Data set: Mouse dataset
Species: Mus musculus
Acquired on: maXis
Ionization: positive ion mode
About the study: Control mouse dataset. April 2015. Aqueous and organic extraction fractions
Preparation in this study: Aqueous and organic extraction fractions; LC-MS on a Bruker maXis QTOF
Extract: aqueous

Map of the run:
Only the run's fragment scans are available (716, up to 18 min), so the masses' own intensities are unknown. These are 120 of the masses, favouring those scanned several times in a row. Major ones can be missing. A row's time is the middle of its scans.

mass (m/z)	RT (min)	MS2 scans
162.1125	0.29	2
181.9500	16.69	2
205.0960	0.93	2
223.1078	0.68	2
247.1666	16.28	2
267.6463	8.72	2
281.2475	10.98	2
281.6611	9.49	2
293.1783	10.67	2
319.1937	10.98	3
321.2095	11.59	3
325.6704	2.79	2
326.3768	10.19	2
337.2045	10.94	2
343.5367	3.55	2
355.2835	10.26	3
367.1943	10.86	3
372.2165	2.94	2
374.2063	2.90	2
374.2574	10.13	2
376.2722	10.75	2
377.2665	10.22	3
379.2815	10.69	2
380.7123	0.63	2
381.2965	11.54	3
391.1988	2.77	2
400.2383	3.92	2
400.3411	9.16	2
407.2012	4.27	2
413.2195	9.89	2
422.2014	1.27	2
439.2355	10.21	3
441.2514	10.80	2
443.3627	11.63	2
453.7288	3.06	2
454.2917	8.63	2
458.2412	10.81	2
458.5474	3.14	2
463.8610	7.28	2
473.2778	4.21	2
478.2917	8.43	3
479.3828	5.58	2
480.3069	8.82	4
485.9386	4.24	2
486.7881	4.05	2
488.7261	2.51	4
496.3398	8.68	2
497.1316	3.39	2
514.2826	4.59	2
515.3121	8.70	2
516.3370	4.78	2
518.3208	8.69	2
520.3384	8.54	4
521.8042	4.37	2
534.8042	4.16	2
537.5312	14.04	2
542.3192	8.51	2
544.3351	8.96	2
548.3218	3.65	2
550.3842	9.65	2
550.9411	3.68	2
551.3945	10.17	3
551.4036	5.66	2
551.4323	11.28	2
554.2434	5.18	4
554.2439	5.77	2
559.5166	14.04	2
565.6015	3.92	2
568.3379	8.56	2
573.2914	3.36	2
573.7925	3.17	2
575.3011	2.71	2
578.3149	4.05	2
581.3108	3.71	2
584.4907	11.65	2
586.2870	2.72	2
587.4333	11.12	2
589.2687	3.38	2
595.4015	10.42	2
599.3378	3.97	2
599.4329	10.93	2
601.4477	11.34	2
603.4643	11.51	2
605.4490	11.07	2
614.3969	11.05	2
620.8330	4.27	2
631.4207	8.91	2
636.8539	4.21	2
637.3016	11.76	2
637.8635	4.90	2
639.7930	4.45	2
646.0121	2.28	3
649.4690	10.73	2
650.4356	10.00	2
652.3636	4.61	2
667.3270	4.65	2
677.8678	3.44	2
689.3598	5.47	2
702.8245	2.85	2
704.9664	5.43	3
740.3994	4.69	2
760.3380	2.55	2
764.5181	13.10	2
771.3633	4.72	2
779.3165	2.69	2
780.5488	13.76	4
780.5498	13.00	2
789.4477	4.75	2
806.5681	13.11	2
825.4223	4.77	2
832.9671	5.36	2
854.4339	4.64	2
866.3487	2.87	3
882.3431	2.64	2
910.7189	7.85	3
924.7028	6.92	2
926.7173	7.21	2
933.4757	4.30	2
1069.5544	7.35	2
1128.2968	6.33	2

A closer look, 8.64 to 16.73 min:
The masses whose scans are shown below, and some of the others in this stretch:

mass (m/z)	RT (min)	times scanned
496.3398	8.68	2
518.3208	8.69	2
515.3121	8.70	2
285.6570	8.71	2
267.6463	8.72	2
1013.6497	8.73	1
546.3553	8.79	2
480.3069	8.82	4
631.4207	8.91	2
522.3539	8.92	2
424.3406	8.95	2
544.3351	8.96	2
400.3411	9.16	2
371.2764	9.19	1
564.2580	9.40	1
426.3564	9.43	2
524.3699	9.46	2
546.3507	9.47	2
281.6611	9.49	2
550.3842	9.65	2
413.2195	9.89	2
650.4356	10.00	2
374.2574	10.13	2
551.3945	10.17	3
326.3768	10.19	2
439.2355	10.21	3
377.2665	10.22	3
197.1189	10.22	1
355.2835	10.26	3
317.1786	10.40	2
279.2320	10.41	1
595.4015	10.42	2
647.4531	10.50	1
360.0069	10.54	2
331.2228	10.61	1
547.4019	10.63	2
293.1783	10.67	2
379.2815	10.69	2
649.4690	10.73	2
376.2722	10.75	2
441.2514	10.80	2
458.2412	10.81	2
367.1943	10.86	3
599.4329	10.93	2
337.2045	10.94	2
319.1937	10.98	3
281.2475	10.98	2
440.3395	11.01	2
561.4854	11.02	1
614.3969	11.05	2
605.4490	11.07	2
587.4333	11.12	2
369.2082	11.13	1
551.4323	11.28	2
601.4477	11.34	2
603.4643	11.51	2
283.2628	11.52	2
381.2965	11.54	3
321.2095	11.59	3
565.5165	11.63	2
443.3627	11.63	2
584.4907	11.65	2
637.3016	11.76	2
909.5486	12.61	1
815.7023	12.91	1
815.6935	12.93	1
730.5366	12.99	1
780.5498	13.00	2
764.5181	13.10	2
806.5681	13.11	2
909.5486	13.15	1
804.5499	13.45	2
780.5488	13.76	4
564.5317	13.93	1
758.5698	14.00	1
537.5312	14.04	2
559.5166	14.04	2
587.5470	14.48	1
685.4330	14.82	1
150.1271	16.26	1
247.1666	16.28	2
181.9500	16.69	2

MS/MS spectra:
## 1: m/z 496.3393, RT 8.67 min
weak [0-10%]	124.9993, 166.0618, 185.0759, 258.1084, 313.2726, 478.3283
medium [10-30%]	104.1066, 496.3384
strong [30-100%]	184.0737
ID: Fragments are those of a lysophosphatidylcholine. Mass fits LPC 16:0, C24H50NO7P, as [M+H]+. The spectrum gives chain length, not branching or attachment site.
Peak assignments: 496.3384 = precursor; 478.3283 = C24H49NO6P+; 313.2726 = C19H37O3+; 124.9993 = C2H6O4P+; 104.1066 = C5H14NO+

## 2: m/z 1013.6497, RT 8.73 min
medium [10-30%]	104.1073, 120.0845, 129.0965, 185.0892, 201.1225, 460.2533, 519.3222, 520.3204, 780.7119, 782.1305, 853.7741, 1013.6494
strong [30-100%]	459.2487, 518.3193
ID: Comes out with scan 1, and together they fit one molecule, C24H50NO7P, as [M+H]+ there and [2M+Na]+ here. So this ion is probably C48H100N2NaO14P2+.
Peak assignments: 1013.6494 = precursor; 201.1225 = C9H17N2O3+; 185.0892 = C6H14N2NaO3+; 104.1073 = C5H14NO+

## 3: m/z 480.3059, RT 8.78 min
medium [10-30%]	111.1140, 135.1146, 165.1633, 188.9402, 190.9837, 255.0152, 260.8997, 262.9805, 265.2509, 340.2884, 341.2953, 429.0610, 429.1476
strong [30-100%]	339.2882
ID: Fragments are those of a lysophosphatidylethanolamine. Mass fits LPE 18:1, C23H46NO7P, as [M+H]+.
Peak assignments: 339.2882 = C21H39O3+; 265.2509 = C18H33O+; 165.1633 = C12H21+

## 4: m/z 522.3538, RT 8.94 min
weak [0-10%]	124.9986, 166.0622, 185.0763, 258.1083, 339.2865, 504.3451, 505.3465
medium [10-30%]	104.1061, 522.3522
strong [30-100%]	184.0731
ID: Lipid: LPC 18:1 (C26H52NO7P, [M+H]+). The chain is known only by its carbons and double bonds.
Peak assignments: 522.3522 = precursor; 504.3451 = C26H51NO6P+; 339.2865 = C21H39O3+; 184.0731 = C5H15NO4P+; 124.9986 = C2H6O4P+; 104.1061 = C5H14NO+

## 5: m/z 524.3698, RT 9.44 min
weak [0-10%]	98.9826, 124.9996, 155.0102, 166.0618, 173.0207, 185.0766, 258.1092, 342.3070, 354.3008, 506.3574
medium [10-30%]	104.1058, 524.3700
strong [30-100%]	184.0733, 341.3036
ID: [M+H]+ of LPC 18:0, C26H54NO7P (rule-based lipid annotation). Branching and the place of the chain on the backbone are not determined.
Peak assignments: 524.3700 = precursor; 506.3574 = C26H53NO6P+; 341.3036 = C21H41O3+; 184.0733 = C5H15NO4P+; 155.0102 = C3H8O5P+; 124.9996 = C2H6O4P+; 104.1058 = C5H14NO+

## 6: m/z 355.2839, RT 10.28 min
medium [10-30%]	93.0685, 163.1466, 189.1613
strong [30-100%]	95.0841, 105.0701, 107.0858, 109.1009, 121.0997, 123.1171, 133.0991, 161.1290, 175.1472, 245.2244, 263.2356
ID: Likely formula C21H38O4 ([M+H]+, ion C21H39O4+). (p = 0.90).
Peak assignments: 263.2356 = C18H31O+; 245.2244 = C18H29+; 175.1472 = C13H19+; 163.1466 = C12H19+; 123.1171 = C9H15+; 121.0997 = C9H13+; 109.1009 = C8H13+; 107.0858 = C8H11+; 105.0701 = C8H9+; 95.0841 = C7H11+; 93.0685 = C7H9+

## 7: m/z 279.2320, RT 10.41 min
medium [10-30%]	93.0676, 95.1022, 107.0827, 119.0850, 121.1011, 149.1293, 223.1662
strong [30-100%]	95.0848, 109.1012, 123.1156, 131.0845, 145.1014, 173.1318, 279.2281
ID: Ion formula C18H31O2+; adduct and structure open. (p = 1.00).
Peak assignments: 279.2281 = precursor; 145.1014 = C11H13+; 131.0845 = C10H11+; 123.1156 = C9H15+; 121.1011 = C9H13+; 119.0850 = C9H11+; 109.1012 = C8H13+; 95.0848 = C7H11+

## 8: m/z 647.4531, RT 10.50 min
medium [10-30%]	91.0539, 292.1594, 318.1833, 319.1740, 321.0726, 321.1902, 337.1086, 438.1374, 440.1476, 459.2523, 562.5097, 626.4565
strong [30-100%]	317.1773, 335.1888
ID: Low-mass fragments fit 91.0539 C7H7+.

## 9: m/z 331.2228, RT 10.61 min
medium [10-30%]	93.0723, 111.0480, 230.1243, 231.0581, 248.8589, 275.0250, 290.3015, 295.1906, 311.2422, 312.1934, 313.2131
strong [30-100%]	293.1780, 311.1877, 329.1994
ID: Losses from the precursor: H2O to 313.2131.

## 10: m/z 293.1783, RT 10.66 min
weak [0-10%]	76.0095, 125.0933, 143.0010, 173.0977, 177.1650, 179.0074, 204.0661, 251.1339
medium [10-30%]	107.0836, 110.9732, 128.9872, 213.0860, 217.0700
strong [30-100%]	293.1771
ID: No annotation.

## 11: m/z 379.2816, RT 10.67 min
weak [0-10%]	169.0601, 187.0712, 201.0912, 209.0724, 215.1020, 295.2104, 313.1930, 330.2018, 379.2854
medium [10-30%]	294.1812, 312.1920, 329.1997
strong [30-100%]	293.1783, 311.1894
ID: Best ion formula, uncertain: C23H39O4+. A better scan would help confirm this. Much of the strong signal is not assigned to this ion.

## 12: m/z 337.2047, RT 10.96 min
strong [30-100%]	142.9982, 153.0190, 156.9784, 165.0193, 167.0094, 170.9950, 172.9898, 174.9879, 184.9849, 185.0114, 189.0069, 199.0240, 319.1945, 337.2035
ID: Losses from the precursor: H2O to 319.1945.

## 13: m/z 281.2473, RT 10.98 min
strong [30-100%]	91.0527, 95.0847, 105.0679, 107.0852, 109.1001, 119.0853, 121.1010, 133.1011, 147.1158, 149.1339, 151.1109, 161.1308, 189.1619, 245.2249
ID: Ion formula C18H33O2+; adduct and structure open. (p = 1.00). Likely class: Fatty Acyls.
Peak assignments: 245.2249 = C18H29+; 151.1109 = C10H15O+; 147.1158 = C11H15+; 133.1011 = C10H13+; 121.1010 = C9H13+; 119.0853 = C9H11+; 109.1001 = C8H13+; 107.0852 = C8H11+; 95.0847 = C7H11+; 91.0527 = C7H7+

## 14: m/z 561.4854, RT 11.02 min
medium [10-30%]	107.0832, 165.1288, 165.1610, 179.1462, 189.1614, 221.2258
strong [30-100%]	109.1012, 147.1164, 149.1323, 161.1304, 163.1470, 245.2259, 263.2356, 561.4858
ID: Ion formula C36H65O4+; adduct and structure open. (p = 1.00). Likely class: Fatty Acyls.
Peak assignments: 561.4858 = precursor; 263.2356 = C18H31O+; 245.2259 = C18H29+; 221.2258 = C16H29+; 163.1470 = C12H19+; 149.1323 = C11H17+; 147.1164 = C11H15+; 109.1012 = C8H13+

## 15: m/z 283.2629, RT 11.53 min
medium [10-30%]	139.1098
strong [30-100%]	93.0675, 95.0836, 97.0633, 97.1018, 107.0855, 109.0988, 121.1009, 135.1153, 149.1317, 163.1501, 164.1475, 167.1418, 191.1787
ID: Likely formula C18H34O2 ([M+H]+, ion C18H35O2+). Much of the strong signal is not assigned to this ion.

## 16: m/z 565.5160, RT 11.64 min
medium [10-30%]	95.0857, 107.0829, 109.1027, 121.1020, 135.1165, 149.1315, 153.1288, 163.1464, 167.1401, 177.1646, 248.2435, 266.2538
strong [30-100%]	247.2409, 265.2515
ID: Ion formula C36H69O4+; adduct and structure open. (p = 1.00). Likely class: Fatty Acyls.
Peak assignments: 265.2515 = C18H33O+; 247.2409 = C18H31+; 177.1646 = C13H21+; 163.1464 = C12H19+; 149.1315 = C11H17+; 135.1165 = C10H15+; 121.1020 = C9H13+; 95.0857 = C7H11+

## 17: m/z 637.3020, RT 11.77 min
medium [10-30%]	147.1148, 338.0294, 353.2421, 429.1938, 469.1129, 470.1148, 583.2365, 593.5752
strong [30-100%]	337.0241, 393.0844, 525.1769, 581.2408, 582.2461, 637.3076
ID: Best ion formula, uncertain: C23H46N6NaO13+. (p = 0.66).
Peak assignments: 581.2408 = C19H38N6NaO13+; 525.1769 = C15H30N6NaO13+; 469.1129 = C11H22N6NaO13+
Possible structures for C23H46N6O13 [M+Na]+ (probability): Neomycin, NCC1OC(OC2C(CO)OC(OC3C(O)C(N)CC(N)C3OC3OC(CN)C(O)C(O)C3N)C2O)C(N)C(O)C1O 0.21; other 0.79

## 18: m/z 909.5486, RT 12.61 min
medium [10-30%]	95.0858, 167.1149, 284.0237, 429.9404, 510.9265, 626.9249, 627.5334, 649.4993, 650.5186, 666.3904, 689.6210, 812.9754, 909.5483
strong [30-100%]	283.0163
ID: A weak lead: PI 38:4, C47H83O13P, [M+Na]+. (p = 0.58).
Peak assignments: 909.5483 = precursor; 95.0858 = C7H11+

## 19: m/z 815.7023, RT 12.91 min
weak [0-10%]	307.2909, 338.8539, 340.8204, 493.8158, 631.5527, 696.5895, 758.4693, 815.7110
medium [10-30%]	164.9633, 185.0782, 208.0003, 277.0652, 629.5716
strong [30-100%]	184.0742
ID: Lipid: SM 42:1;O2 (C47H95N2O6P, [M+H]+).
Peak assignments: 631.5527 = C36H76N2O4P+; 208.0003 = C5H7NO6P+

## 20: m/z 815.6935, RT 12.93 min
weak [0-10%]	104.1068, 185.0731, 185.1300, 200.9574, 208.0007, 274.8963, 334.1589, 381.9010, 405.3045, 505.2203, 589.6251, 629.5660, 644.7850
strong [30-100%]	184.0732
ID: SM 42:1;O2, C47H95N2O6P, [M+H]+; sphingomyelin by its class-specific fragments.
Peak assignments: 589.6251 = C41H81O+; 184.0732 = C5H15NO4P+; 104.1068 = C5H14NO+

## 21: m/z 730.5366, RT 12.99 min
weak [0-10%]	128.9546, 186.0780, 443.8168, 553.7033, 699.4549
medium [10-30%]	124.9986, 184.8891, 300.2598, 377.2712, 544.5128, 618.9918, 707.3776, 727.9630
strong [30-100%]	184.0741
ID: [M+H]+ of PC 32:2, C40H76NO8P (rule-based lipid annotation). Only the total of carbons and double bonds is known.
Peak assignments: 377.2712 = C26H35NO+•; 124.9986 = C2H6O4P+

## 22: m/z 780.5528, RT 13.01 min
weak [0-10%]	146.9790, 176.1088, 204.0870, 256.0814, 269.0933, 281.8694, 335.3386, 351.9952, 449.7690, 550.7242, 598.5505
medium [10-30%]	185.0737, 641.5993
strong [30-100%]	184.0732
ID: Likely formula C44H78NO8P ([M+H]+, ion C44H79NO8P+). (p = 0.85). Likely class: Glycerophospholipids.
Peak assignments: 204.0870 = C8H14NO5+; 184.0732 = C5H15NO4P+

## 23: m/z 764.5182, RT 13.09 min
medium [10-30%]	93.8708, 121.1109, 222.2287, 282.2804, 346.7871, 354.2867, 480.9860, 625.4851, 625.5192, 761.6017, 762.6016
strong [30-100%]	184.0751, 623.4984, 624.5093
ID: Best ion formula, uncertain: C43H75NO8P+. Much of the strong signal is not assigned to this ion.

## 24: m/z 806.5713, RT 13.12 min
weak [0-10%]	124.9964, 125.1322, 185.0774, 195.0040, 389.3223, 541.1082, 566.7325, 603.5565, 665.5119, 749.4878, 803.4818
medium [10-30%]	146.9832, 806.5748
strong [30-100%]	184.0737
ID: Likely formula C46H80NO8P ([M+H]+, ion C46H81NO8P+). (p = 0.81). Likely class: Glycerophospholipids.
Peak assignments: 806.5748 = precursor; 389.3223 = C22H45O5+; 195.0040 = C5H8O6P+; 146.9832 = C4H4O4P+; 125.1322 = C9H17+

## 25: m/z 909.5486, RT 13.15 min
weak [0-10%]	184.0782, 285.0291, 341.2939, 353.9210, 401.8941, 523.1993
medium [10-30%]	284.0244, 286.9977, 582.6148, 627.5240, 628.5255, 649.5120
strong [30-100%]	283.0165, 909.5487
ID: A weak lead: PI 38:4, C47H83O13P, [M+Na]+. (p = 0.61)

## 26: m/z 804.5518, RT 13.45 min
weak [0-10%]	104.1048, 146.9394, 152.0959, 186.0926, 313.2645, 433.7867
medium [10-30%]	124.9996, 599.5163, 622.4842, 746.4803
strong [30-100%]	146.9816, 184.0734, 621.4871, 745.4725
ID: Probably PC 38:7, C46H78NO8P, as [M+H]+. (p = 0.86).
Peak assignments: 746.4803 = C43H71O8P+•; 745.4725 = C43H70O8P+; 622.4842 = C40H64NO4+; 184.0734 = C5H15NO4P+; 124.9996 = C2H6O4P+

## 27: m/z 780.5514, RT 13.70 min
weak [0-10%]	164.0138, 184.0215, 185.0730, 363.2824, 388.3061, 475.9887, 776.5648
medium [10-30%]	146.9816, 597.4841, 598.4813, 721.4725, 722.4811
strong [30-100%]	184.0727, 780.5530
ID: Likely formula C44H78NO8P ([M+H]+, ion C44H79NO8P+). (p = 0.84). Likely class: Glycerophospholipids.
Peak assignments: 780.5530 = precursor; 722.4811 = C41H71O8P+•; 721.4725 = C41H70O8P+; 388.3061 = C21H42NO5+; 184.0727 = C5H15NO4P+

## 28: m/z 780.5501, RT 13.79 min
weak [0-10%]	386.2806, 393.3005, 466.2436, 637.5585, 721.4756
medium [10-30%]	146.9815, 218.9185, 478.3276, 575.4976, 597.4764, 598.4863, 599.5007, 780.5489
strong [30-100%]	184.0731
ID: Likely formula C44H78NO8P ([M+H]+, ion C44H79NO8P+). (p = 0.84). Likely class: Glycerophospholipids.
Peak assignments: 780.5489 = precursor; 721.4756 = C41H70O8P+; 599.5007 = C39H67O4+; 478.3276 = C24H49NO6P+; 393.3005 = C24H41O4+; 184.0731 = C5H15NO4P+

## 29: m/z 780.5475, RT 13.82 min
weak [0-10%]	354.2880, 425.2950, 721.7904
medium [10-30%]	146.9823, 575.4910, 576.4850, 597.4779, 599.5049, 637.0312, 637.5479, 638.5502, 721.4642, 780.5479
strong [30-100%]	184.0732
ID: Best ion formula, uncertain: C44H79NO8P+. (p = 0.76). Likely class: Glycerophospholipids.
Peak assignments: 780.5479 = precursor; 184.0732 = C5H15NO4P+

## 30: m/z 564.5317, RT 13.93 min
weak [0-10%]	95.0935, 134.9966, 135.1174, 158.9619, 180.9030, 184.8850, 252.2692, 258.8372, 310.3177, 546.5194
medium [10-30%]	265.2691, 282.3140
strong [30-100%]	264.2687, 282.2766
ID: Lipid: Cer 18:1;O2/18:1 (C36H69NO3, [M+H]+).
Peak assignments: 546.5194 = C36H68NO2+; 282.3140 = C19H40N+; 282.2766 = C18H36NO+; 264.2687 = C18H34N+; 252.2692 = C17H34N+; 135.1174 = C10H15+

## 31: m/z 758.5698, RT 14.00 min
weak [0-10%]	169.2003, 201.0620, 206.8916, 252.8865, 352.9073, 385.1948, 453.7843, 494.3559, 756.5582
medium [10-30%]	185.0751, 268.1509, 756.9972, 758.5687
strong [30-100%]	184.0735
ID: Level 3: PC 34:2 | C42H80NO8P | [M+H]+.
Peak assignments: 758.5687 = precursor; 494.3559 = C25H53NO6P+; 184.0735 = C5H15NO4P+

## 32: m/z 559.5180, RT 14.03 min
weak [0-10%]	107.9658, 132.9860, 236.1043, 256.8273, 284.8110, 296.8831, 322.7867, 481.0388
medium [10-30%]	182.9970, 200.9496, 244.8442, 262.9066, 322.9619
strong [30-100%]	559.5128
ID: Best ion formula, uncertain: C34H68N2NaO2+. This ion alone may not settle the call.

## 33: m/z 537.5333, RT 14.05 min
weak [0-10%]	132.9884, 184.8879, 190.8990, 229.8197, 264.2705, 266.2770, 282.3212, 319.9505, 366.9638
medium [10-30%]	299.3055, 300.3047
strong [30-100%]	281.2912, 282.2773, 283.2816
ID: Best ion formula, uncertain: C34H69N2O2+. (p = 0.61).
Peak assignments: 299.3055 = C18H39N2O+; 282.2773 = C18H36NO+
Possible structures for C34H68N2O2 [M+H]+ (probability): N-[2-(hexadecanoylamino)ethyl]hexadecanamide, CCCCCCCCCCCCCCCC(=O)NCCNC(=O)CCCCCCCCCCCCCCC 0.34; other 0.66

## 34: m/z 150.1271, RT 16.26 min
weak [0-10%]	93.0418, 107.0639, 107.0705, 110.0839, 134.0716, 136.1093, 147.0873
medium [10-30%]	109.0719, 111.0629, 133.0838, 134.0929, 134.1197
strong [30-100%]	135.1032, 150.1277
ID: Ion formula C10H16N+; adduct and structure open. (p = 0.97).
Peak assignments: 150.1277 = precursor; 135.1032 = C9H13N+•

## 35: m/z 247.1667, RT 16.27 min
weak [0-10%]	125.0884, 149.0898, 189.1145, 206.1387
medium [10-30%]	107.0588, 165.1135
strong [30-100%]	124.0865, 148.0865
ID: Best ion formula, uncertain: C12H19N6+. (p = 0.74).
Peak assignments: 165.1135 = C8H13N4+; 148.0865 = C8H10N3+; 124.0865 = C6H10N3+; 107.0588 = C6H7N2+

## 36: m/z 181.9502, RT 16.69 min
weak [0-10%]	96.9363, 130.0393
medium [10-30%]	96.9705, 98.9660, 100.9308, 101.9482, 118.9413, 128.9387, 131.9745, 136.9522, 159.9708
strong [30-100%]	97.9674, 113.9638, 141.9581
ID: Likely inorganic or metal-containing ion. (p = 0.80)

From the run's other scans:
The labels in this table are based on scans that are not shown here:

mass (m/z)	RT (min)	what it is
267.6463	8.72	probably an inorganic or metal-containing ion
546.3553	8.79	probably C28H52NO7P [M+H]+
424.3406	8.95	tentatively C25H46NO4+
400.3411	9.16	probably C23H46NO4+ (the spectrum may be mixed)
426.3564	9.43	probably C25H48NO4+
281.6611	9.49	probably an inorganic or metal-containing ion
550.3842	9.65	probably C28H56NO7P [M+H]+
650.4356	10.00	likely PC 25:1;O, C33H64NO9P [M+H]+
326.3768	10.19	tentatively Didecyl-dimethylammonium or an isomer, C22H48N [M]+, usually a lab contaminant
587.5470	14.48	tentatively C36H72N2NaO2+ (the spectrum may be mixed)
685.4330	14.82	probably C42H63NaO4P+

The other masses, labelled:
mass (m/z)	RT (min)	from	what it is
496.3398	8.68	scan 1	LPC 16:0, C24H50NO7P [M+H]+
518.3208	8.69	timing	probably [M+Na]+ of the molecule that gives 496.3398 (LPC 16:0)
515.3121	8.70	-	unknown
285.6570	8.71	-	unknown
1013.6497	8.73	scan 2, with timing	probably [2M+Na]+ of the molecule that gives 496.3398 (LPC 16:0)
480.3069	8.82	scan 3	LPE 18:1, C23H46NO7P [M+H]+
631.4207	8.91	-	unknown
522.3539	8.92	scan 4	LPC 18:1, C26H52NO7P [M+H]+
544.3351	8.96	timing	probably [M+Na]+ of the molecule that gives 522.3539 (LPC 18:1)
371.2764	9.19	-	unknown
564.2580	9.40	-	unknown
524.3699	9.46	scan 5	LPC 18:0, C26H54NO7P [M+H]+
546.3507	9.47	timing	probably [M+Na]+ of the molecule that gives 524.3699 (LPC 18:0)
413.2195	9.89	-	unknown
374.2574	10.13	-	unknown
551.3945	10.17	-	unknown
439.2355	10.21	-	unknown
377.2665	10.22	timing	probably [M+Na]+ of the molecule that gives 355.2835 (C21H38O4)
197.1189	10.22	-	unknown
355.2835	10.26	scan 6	probably C21H38O4 [M+H]+
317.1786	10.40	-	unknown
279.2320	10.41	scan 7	C18H31O2+
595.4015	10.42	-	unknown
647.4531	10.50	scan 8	unknown
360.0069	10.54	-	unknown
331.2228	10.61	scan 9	unknown
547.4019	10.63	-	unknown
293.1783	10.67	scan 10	unknown
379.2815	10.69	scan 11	tentatively C23H39O4+ (the spectrum may be mixed)
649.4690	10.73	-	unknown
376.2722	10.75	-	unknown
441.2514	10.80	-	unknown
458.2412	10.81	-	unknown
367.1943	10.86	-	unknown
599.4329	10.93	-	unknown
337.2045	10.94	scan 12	unknown
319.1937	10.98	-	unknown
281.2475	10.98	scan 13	C18H33O2+
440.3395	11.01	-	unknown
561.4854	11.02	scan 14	C36H65O4+
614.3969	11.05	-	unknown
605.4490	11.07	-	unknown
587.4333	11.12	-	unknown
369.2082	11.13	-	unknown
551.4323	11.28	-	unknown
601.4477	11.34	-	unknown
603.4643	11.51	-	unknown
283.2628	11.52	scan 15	probably C18H34O2 [M+H]+ (the spectrum may be mixed)
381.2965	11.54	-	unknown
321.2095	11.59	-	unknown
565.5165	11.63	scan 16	C36H69O4+
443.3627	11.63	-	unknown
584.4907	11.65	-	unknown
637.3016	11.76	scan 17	tentatively C23H46N6NaO13+
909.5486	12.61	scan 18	tentatively PI 38:4, C47H83O13P [M+Na]+
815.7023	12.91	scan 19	SM 42:1;O2, C47H95N2O6P [M+H]+
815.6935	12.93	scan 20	SM 42:1;O2, C47H95N2O6P [M+H]+
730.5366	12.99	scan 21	PC 32:2, C40H76NO8P [M+H]+
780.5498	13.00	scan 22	probably C44H78NO8P [M+H]+
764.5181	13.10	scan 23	tentatively C43H75NO8P+ (the spectrum may be mixed)
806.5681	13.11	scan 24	probably C46H80NO8P [M+H]+
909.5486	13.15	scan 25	tentatively PI 38:4, C47H83O13P [M+Na]+
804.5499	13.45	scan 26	likely PC 38:7, C46H78NO8P [M+H]+
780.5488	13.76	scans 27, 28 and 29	probably C44H78NO8P [M+H]+
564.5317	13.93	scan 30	Cer 18:1;O2/18:1, C36H69NO3 [M+H]+
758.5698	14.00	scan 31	PC 34:2, C42H80NO8P [M+H]+
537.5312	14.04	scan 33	tentatively C34H69N2O2+
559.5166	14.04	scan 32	tentatively C34H68N2NaO2+
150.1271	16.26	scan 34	C10H16N+
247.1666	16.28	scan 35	tentatively C12H19N6+
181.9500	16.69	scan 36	probably an inorganic or metal-containing ion

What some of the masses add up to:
- At 8.68 min, 3 masses probably come from one molecule, LPC 16:0 (C24H50NO7P): 496.3398 [M+H]+, 518.3208 [M+Na]+ and 1013.6497 [2M+Na]+.
- At 8.92 min, 2 masses probably come from one molecule, LPC 18:1 (C26H52NO7P): 522.3539 [M+H]+ and 544.3351 [M+Na]+.
- At 9.46 min, 2 masses probably come from one molecule, LPC 18:0 (C26H54NO7P): 524.3699 [M+H]+ and 546.3507 [M+Na]+.
- At 10.26 min, 2 masses probably come from one molecule, C21H38O4: 355.2835 [M+H]+ and 377.2665 [M+Na]+.